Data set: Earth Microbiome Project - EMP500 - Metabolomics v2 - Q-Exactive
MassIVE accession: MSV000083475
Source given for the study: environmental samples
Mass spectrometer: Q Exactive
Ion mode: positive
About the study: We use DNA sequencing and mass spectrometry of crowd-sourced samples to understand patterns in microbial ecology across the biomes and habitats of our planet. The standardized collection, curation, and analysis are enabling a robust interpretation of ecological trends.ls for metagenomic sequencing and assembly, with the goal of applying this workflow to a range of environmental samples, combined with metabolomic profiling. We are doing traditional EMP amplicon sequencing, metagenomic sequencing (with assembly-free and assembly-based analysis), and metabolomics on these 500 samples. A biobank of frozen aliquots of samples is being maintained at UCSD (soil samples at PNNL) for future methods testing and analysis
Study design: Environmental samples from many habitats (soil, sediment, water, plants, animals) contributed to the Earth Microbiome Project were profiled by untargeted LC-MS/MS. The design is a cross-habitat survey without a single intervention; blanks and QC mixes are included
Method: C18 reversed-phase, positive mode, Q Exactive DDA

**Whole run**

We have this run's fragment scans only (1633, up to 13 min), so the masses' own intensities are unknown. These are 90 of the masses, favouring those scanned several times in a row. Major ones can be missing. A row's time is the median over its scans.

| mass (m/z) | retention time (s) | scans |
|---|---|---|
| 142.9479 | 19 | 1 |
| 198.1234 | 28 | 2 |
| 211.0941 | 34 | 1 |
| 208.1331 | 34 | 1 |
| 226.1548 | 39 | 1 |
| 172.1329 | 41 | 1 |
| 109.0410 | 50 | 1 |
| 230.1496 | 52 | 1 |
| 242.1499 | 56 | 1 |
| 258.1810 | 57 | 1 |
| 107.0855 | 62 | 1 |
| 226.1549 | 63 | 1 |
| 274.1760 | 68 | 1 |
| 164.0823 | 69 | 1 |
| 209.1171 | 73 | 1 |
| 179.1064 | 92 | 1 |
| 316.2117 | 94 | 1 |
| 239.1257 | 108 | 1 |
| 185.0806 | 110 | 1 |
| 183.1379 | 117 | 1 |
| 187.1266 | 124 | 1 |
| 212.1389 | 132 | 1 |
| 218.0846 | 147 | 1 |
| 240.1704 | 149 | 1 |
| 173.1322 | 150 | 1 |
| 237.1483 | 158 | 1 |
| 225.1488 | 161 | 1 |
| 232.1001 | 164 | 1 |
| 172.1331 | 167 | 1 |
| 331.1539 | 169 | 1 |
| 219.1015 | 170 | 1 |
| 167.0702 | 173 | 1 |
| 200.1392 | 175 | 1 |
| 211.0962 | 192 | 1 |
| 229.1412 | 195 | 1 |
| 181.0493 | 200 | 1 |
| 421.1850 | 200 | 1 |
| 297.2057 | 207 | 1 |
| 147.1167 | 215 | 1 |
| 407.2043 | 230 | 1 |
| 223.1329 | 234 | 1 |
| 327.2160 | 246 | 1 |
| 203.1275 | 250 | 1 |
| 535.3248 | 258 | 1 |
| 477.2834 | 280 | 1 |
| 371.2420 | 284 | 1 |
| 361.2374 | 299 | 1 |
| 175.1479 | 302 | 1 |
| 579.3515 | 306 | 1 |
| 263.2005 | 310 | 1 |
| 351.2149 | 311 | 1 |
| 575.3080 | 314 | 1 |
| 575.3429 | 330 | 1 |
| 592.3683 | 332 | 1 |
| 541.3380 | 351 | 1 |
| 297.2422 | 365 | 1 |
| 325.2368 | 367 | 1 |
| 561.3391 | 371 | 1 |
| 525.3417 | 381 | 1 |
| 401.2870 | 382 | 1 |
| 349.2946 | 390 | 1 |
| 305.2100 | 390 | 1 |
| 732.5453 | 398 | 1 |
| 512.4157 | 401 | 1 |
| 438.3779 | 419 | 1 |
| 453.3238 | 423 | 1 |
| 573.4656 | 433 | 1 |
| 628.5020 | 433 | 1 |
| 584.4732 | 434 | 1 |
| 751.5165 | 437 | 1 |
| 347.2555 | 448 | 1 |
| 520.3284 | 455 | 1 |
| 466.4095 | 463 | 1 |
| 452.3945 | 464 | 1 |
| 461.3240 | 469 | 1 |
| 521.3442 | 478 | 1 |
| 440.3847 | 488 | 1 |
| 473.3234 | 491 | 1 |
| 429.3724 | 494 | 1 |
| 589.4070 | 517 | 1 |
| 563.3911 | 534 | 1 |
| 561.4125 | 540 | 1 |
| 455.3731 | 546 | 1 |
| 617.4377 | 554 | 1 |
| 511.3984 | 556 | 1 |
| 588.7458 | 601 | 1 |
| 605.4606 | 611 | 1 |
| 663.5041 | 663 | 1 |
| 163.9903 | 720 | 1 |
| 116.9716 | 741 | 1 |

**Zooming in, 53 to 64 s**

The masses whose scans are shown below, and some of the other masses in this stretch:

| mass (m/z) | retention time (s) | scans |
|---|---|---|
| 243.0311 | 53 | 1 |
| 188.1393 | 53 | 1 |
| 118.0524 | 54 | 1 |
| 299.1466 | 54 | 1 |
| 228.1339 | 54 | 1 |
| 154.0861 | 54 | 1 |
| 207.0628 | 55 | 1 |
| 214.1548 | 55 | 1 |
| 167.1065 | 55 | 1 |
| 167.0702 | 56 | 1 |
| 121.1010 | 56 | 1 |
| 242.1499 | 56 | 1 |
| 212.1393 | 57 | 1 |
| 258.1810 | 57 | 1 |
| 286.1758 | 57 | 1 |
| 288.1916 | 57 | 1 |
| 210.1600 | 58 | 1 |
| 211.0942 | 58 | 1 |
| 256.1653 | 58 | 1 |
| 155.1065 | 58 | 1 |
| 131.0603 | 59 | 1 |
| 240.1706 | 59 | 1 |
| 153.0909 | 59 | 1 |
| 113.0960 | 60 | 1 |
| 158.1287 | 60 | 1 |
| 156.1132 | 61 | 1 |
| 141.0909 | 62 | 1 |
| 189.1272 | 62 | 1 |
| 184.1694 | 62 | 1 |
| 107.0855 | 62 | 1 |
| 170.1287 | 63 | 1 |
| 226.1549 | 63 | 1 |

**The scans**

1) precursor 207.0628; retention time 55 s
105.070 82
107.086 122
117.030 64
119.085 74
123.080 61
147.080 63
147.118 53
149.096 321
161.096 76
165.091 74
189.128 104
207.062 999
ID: By mass alone: 107.086 C8H11+, 105.070 C8H9+.

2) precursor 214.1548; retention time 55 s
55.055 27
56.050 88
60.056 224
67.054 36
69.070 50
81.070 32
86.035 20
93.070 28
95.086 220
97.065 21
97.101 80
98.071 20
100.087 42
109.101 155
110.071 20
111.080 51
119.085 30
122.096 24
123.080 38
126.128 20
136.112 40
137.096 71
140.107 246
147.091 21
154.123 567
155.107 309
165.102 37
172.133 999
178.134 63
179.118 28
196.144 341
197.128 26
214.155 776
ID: Likely formula C10H19N3O2 ([M+H]+, ion C10H20N3O2+).
Peak assignments: 214.155 C10H20N3O2+ precursor; 196.144 C10H18N3O+ (H2O lost); 178.134 C10H16N3+ (2 H2O lost); 172.133 C9H18NO2+ (CH2N2 lost); 155.107 C9H15O2+ (CH5N3 lost); 154.123 C9H16NO+ (CH4N2O lost); 140.107 C8H14NO+ (C2H6N2O lost); 137.096 C9H13O+ (CH7N3O lost); 136.112 C9H14N+ (CH6N2O2 lost); 111.080 C7H11O+ (C3H9N3O lost); 109.101 C8H13+ (C2H7N3O2 lost); 100.087 C4H10N3+ (C6H10O2 lost); 97.101 C7H13+ (C3H7N3O2 lost); 95.086 C7H11+ (C3H9N3O2 lost); 69.070 C5H9+ (C5H11N3O2 lost); 56.050 C3H6N+ (C7H14N2O2 lost)

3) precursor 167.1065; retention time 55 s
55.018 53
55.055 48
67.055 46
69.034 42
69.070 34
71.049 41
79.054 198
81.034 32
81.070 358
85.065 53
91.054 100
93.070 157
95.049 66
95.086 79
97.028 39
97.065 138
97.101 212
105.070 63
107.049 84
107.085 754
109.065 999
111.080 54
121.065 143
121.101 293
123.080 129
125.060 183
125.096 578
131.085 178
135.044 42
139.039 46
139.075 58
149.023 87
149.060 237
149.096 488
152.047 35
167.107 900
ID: The ion is C10H15O2+.
Peak assignments: 167.107 C10H15O2+ precursor; 149.096 C10H13O+ (H2O lost); 139.075 C8H11O2+ (C2H4 lost); 131.085 C10H11+ (2 H2O lost); 125.060 C7H9O2+ (C3H6 lost); 123.080 C8H11O+ (C2H4O lost); 121.101 C9H13+ (CH2O2 lost); 121.065 C8H9O+ (C2H6O lost); 111.080 C7H11O+ (C3H4O lost); 109.065 C7H9O+ (C3H6O lost); 107.085 C8H11+ (C2H4O2 lost); 107.049 C7H7O+ (C3H8O lost); 105.070 C8H9+ (C2H6O2 lost); 97.101 C7H13+ (C3H2O2 lost); 97.065 C6H9O+ (C4H6O lost); 95.086 C7H11+ (C3H4O2 lost); 95.049 C6H7O+ (C4H8O lost); 93.070 C7H9+ (C3H6O2 lost); 91.054 C7H7+ (C3H8O2 lost); 85.065 C5H9O+ (C5H6O lost); 81.070 C6H9+ (C4H6O2 lost); 79.054 C6H7+ (C4H8O2 lost); 71.049 C4H7O+ (C6H8O lost); 69.034 C4H5O+ (C6H10O lost); 67.055 C5H7+ (C5H8O2 lost); 55.055 C4H7+ (C6H8O2 lost); 55.018 C3H3O+ (C7H12O lost)

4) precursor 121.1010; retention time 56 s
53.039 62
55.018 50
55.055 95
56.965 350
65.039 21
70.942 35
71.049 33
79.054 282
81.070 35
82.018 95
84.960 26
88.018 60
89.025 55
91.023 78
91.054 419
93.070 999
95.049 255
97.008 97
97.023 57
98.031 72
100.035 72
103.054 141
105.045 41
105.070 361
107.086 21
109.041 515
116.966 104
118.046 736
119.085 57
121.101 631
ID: The ion is C9H13+.

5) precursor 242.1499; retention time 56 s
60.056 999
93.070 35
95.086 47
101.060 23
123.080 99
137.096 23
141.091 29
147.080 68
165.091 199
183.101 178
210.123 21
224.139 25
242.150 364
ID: Likely formula C11H19N3O3 ([M+H]+, ion C11H20N3O3+).
Peak assignments: 242.150 C11H20N3O3+ precursor; 183.101 C10H15O3+ (CH5N3 lost); 165.091 C10H13O2+ (CH7N3O lost); 147.080 C10H11O+; 123.080 C8H11O+ (C3H9N3O2 lost); 95.086 C7H11+ (C4H9N3O3 lost)

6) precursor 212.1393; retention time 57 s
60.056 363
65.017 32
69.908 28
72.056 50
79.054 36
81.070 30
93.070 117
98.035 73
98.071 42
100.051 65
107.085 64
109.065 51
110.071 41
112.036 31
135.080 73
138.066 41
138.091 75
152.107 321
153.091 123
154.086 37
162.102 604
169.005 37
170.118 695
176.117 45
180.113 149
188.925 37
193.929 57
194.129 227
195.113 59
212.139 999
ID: The ion is C10H18N3O2+.
Peak assignments: 212.139 C10H18N3O2+ precursor; 195.113 C10H15N2O2+ (NH3 lost); 194.129 C10H16N3O+ (H2O lost); 180.113 C9H14N3O+ (CH4O lost); 176.117 C10H14N3+ (2 H2O lost); 170.118 C9H16NO2+ (CH2N2 lost); 162.102 C9H12N3+; 154.086 C8H12NO2+ (C2H6N2 lost); 153.091 C9H13O2+ (CH5N3 lost); 152.107 C9H14NO+ (CH4N2O lost); 138.091 C8H12NO+ (C2H6N2O lost); 138.066 C6H8N3O+ (C4H10O lost); 135.080 C9H11O+ (CH7N3O lost); 110.071 C5H8N3+ (C5H10O2 lost); 109.065 C7H9O+ (C3H9N3O lost); 107.085 C8H11+ (C2H7N3O2 lost); 100.051 C3H6N3O+ (C7H12O lost); 98.071 C4H8N3+ (C6H10O2 lost); 98.035 C3H4N3O+ (C7H14O lost); 93.070 C7H9+ (C3H9N3O2 lost); 81.070 C6H9+ (C4H9N3O2 lost); 79.054 C6H7+ (C4H11N3O2 lost)

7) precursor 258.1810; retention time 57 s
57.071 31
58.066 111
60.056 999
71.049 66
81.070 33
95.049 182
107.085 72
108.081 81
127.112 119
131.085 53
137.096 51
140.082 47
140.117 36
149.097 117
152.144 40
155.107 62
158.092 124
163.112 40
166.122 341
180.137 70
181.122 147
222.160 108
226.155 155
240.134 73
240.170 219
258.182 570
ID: Ion formula probably C12H24N3O3+.
Peak assignments: 258.182 C12H24N3O3+ precursor; 240.170 C12H22N3O2+ (H2O lost); 226.155 C11H20N3O2+ (CH4O lost); 222.160 C12H20N3O+ (2 H2O lost); 181.122 C11H17O2+ (CH7N3O lost); 180.137 C11H18NO+ (CH6N2O2 lost); 166.122 C10H16NO+ (C2H8N2O2 lost); 163.112 C11H15O+; 158.092 C6H12N3O2+ (C6H12O lost); 155.107 C9H15O2+ (C3H9N3O lost); 149.097 C10H13O+; 140.082 C6H10N3O+ (C6H14O2 lost); 137.096 C9H13O+ (C3H11N3O2 lost); 131.085 C10H11+; 127.112 C8H15O+ (C4H9N3O2 lost); 108.081 C7H10N+ (C5H14N2O3 lost); 107.085 C8H11+ (C4H13N3O3 lost); 95.049 C6H7O+ (C6H17N3O2 lost); 71.049 C4H7O+ (C8H17N3O2 lost); 58.066 C3H8N+

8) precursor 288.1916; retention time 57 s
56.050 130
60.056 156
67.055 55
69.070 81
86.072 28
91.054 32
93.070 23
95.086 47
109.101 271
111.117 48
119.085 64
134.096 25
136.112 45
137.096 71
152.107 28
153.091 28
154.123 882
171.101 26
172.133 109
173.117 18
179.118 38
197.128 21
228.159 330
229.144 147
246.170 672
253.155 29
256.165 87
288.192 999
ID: Ion formula probably C13H26N3O4+.
Peak assignments: 288.192 C13H26N3O4+ precursor; 256.165 C12H22N3O3+ (CH4O lost); 246.170 C12H24NO4+ (CH2N2 lost); 229.144 C12H21O4+ (CH5N3 lost); 228.159 C12H22NO3+ (CH4N2O lost); 179.118 C10H15N2O+; 172.133 C9H18NO2+ (C4H8N2O2 lost); 154.123 C9H16NO+ (C4H10N2O3 lost); 137.096 C9H13O+ (C4H13N3O3 lost); 136.112 C9H14N+ (C4H12N2O4 lost); 119.085 C9H11+; 111.117 C8H15+ (C5H11N3O4 lost); 109.101 C8H13+ (C5H13N3O4 lost); 95.086 C7H11+ (C6H15N3O4 lost); 69.070 C5H9+; 67.055 C5H7+; 56.050 C3H6N+

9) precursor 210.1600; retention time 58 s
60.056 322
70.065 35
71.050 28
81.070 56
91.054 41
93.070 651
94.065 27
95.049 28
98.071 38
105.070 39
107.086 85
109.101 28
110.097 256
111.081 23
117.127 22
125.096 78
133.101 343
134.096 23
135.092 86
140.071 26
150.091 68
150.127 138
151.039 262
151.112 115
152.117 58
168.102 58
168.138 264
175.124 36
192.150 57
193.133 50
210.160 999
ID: The ion is C11H20N3O+.
Peak assignments: 210.160 C11H20N3O+ precursor; 193.133 C11H17N2O+ (NH3 lost); 192.150 C11H18N3+ (H2O lost); 168.138 C10H18NO+ (CH2N2 lost); 152.117 C8H14N3+ (C3H6O lost); 151.112 C10H15O+ (CH5N3 lost); 150.127 C10H16N+ (CH4N2O lost); 150.091 C9H12NO+ (C2H8N2 lost); 135.092 C8H11N2+ (C3H9NO lost); 133.101 C10H13+ (CH7N3O lost); 110.097 C7H12N+ (C4H8N2O lost); 109.101 C8H13+ (C3H7N3O lost); 107.086 C8H11+ (C3H9N3O lost); 105.070 C8H9+ (C3H11N3O lost); 98.071 C4H8N3+ (C7H12O lost); 95.049 C6H7O+ (C5H13N3 lost); 94.065 C6H8N+ (C5H12N2O lost); 93.070 C7H9+ (C4H11N3O lost); 91.054 C7H7+ (C4H13N3O lost); 81.070 C6H9+ (C5H11N3O lost); 71.050 C4H7O+ (C7H13N3 lost); 70.065 C4H8N+ (C7H12N2O lost)

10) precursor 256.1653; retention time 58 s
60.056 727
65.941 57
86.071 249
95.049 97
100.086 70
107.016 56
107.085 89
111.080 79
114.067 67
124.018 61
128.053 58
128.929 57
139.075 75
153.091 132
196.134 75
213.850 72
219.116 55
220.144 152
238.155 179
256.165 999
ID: Likely formula C12H21N3O3 ([M+H]+, ion C12H22N3O3+).
Peak assignments: 256.165 C12H22N3O3+ precursor; 238.155 C12H20N3O2+ (H2O lost); 220.144 C12H18N3O+ (2 H2O lost); 196.134 C11H18NO2+ (CH4N2O lost); 153.091 C9H13O2+ (C3H9N3O lost); 139.075 C8H11O2+ (C4H11N3O lost); 114.067 C4H8N3O+ (C8H14O2 lost); 111.080 C7H11O+ (C5H11N3O2 lost); 107.085 C8H11+ (C4H11N3O3 lost); 100.086 C4H10N3+ (C8H12O3 lost); 95.049 C6H7O+ (C6H15N3O2 lost); 86.071 C3H8N3+ (C9H14O3 lost)

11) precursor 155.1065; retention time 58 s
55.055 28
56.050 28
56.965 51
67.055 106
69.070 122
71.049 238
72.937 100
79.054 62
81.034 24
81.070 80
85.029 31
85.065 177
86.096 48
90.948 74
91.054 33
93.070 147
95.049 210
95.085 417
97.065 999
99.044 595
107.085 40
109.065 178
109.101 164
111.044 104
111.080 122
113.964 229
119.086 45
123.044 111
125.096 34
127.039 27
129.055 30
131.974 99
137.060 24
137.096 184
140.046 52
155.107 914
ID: The ion is C9H15O2+.
Peak assignments: 155.107 C9H15O2+ precursor; 137.096 C9H13O+ (H2O lost); 119.086 C9H11+ (2 H2O lost); 111.080 C7H11O+ (C2H4O lost); 111.044 C6H7O2+ (C3H8 lost); 109.101 C8H13+ (CH2O2 lost); 109.065 C7H9O+ (C2H6O lost); 99.044 C5H7O2+ (C4H8 lost); 97.065 C6H9O+ (C3H6O lost); 95.085 C7H11+ (C2H4O2 lost); 95.049 C6H7O+ (C3H8O lost); 93.070 C7H9+ (C2H6O2 lost); 85.065 C5H9O+ (C4H6O lost); 81.070 C6H9+ (C3H6O2 lost); 79.054 C6H7+ (C3H8O2 lost); 71.049 C4H7O+ (C5H8O lost); 69.070 C5H9+ (C4H6O2 lost); 67.055 C5H7+ (C4H8O2 lost)

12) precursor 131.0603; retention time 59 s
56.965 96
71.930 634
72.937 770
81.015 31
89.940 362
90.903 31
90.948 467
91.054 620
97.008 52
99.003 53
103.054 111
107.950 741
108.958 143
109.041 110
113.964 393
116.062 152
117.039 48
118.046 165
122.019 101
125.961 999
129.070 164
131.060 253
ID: The ion is C8H7N2+. A better scan would help confirm this. Some main peaks are unassigned, so the spectrum may be mixed.

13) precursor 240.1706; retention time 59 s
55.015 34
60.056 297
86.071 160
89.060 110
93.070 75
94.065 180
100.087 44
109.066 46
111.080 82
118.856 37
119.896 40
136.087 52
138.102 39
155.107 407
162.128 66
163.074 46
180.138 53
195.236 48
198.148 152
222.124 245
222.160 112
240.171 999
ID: Likely formula C12H21N3O2 ([M+H]+, ion C12H22N3O2+).
Peak assignments: 240.171 C12H22N3O2+ precursor; 222.160 C12H20N3O+ (H2O lost); 198.148 C11H20NO2+ (CH2N2 lost); 180.138 C11H18NO+ (CH4N2O lost); 162.128 C11H16N+ (CH6N2O2 lost); 155.107 C9H15O2+ (C3H7N3 lost); 138.102 C7H12N3+ (C5H10O2 lost); 136.087 C7H10N3+ (C5H12O2 lost); 111.080 C7H11O+ (C5H11N3O lost); 109.066 C7H9O+ (C5H13N3O lost); 100.087 C4H10N3+ (C8H12O2 lost); 94.065 C6H8N+ (C6H14N2O2 lost); 93.070 C7H9+ (C5H13N3O2 lost); 86.071 C3H8N3+ (C9H14O2 lost)

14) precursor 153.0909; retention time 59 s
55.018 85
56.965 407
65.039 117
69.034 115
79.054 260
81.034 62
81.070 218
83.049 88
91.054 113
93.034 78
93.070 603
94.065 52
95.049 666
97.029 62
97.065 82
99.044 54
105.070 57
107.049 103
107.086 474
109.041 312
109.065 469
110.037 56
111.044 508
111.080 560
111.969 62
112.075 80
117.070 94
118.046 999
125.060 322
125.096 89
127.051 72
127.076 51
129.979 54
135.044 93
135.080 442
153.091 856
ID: The ion is C9H13O2+.
Peak assignments: 153.091 C9H13O2+ precursor; 135.080 C9H11O+ (H2O lost); 127.076 C7H11O2+ (C2H2 lost); 125.060 C7H9O2+ (C2H4 lost); 117.070 C9H9+ (2 H2O lost); 111.080 C7H11O+ (C2H2O lost); 111.044 C6H7O2+ (C3H6 lost); 109.065 C7H9O+ (C2H4O lost); 107.086 C8H11+ (CH2O2 lost); 107.049 C7H7O+ (C2H6O lost); 105.070 C8H9+ (CH4O2 lost); 99.044 C5H7O2+ (C4H6 lost); 97.065 C6H9O+ (C3H4O lost); 97.029 C5H5O2+ (C4H8 lost); 95.049 C6H7O+ (C3H6O lost); 93.070 C7H9+ (C2H4O2 lost); 93.034 C6H5O+ (C3H8O lost); 91.054 C7H7+ (C2H6O2 lost); 83.049 C5H7O+ (C4H6O lost); 81.070 C6H9+ (C3H4O2 lost); 81.034 C5H5O+ (C4H8O lost); 79.054 C6H7+ (C3H6O2 lost); 69.034 C4H5O+ (C5H8O lost); 65.039 C5H5+ (C4H8O2 lost); 55.018 C3H3O+ (C6H10O lost)

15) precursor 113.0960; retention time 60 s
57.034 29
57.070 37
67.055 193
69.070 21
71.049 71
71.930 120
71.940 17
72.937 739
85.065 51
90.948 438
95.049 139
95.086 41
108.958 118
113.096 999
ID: Ion formula probably C7H13O+. Some main peaks are unassigned, so the spectrum may be mixed.

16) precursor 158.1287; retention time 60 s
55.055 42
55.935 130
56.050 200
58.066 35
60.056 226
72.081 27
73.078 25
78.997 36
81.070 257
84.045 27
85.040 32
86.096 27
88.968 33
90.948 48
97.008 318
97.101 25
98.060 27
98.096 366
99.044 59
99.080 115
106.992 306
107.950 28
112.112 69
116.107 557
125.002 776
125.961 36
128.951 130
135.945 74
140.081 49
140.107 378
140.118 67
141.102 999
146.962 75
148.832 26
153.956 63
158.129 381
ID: Ion formula probably C7H16N3O+.
Candidates for C7H15N3O [M+H]+, with the chance of each: 6% 2-(5-oxohexyl)guanidine, CC(=O)CCCCN=C(N)N; 4% 2-(6-oxohexyl)guanidine, NC(N)=NCCCCCC=O; 90% other
Peak assignments: 158.129 C7H16N3O+ precursor; 141.102 C7H13N2O+ (NH3 lost); 140.118 C7H14N3+ (H2O lost); 116.107 C6H14NO+ (CH2N2 lost); 99.080 C6H11O+ (CH5N3 lost); 98.096 C6H12N+ (CH4N2O lost); 81.070 C6H9+ (CH7N3O lost); 56.050 C3H6N+ (C4H10N2O lost); 55.055 C4H7+ (C3H9N3O lost)

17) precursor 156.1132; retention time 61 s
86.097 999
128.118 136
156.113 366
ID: Likely formula C7H13N3O ([M+H]+, ion C7H14N3O+).
Candidates for C7H13N3O [M+H]+, with the chance of each: 15% 2-amino-4-butyl-1,4-dihydroimidazol-5-one, CCCCC1N=C(N)NC1=O; 10% 2-amino-4,4-diethyl-1H-imidazol-5-one, CCC1(CC)N=C(N)NC1=O; 5% 2-amino-4-(2-methylpropyl)-1,4-dihydroimidazol-5-one, CC(C)CC1N=C(N)NC1=O; 70% other
Peak assignments: 156.113 C7H14N3O+ precursor; 128.118 C6H14N3+ (CO lost); 86.097 C5H12N+ (C2H2N2O lost)

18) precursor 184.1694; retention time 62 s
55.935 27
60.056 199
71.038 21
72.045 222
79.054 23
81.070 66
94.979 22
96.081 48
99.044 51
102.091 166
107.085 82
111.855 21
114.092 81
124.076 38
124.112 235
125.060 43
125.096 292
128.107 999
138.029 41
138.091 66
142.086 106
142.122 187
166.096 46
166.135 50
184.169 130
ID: Likely formula C11H21NO ([M+H]+, ion C11H22NO+).
Peak assignments: 184.169 C11H22NO+ precursor; 142.122 C8H16NO+ (C3H6 lost); 128.107 C7H14NO+ (C4H8 lost); 124.112 C8H14N+ (C3H8O lost); 114.092 C6H12NO+ (C5H10 lost); 107.085 C8H11+; 102.091 C5H12NO+ (C6H10 lost); 96.081 C6H10N+ (C5H12O lost); 81.070 C6H9+ (C5H13NO lost); 72.045 C3H6NO+ (C8H16 lost)

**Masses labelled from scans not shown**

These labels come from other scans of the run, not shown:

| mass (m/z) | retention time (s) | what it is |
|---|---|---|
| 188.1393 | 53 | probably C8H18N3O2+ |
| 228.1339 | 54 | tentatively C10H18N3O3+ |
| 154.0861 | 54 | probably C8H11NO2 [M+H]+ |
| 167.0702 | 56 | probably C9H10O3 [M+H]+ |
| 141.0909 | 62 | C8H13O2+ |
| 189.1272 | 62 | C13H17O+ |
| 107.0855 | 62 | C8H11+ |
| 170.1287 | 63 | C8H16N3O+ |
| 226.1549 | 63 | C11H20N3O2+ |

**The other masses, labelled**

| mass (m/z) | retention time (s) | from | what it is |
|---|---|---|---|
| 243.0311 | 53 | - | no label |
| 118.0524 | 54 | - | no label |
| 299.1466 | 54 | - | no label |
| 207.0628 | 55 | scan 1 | no label |
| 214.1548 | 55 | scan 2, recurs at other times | probably C10H19N3O2 [M+H]+ (perhaps background, or a peak's tail) |
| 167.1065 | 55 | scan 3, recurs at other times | C10H15O2+ (perhaps background, or a peak's tail) |
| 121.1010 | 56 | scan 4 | probably C9H13+ |
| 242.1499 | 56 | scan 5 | probably C11H19N3O3 [M+H]+ |
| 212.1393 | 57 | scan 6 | C10H18N3O2+ |
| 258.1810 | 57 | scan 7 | tentatively C12H24N3O3+ |
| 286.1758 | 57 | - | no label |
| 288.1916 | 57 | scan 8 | tentatively C13H26N3O4+ |
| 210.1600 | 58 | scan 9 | C11H20N3O+ |
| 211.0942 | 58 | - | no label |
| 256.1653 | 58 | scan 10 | probably C12H21N3O3 [M+H]+ |
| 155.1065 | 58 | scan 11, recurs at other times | C9H15O2+ (perhaps background, or a peak's tail) |
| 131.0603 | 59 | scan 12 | probably C8H7N2+ (the spectrum may be mixed) |
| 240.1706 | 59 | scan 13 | probably C12H21N3O2 [M+H]+ |
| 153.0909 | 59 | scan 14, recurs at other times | C9H13O2+ (perhaps background, or a peak's tail) |
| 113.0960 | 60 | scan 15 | tentatively C7H13O+ (the spectrum may be mixed) |
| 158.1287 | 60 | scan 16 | tentatively C7H16N3O+ |
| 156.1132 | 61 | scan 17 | probably C7H13N3O [M+H]+ |
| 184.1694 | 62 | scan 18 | probably C11H21NO [M+H]+ |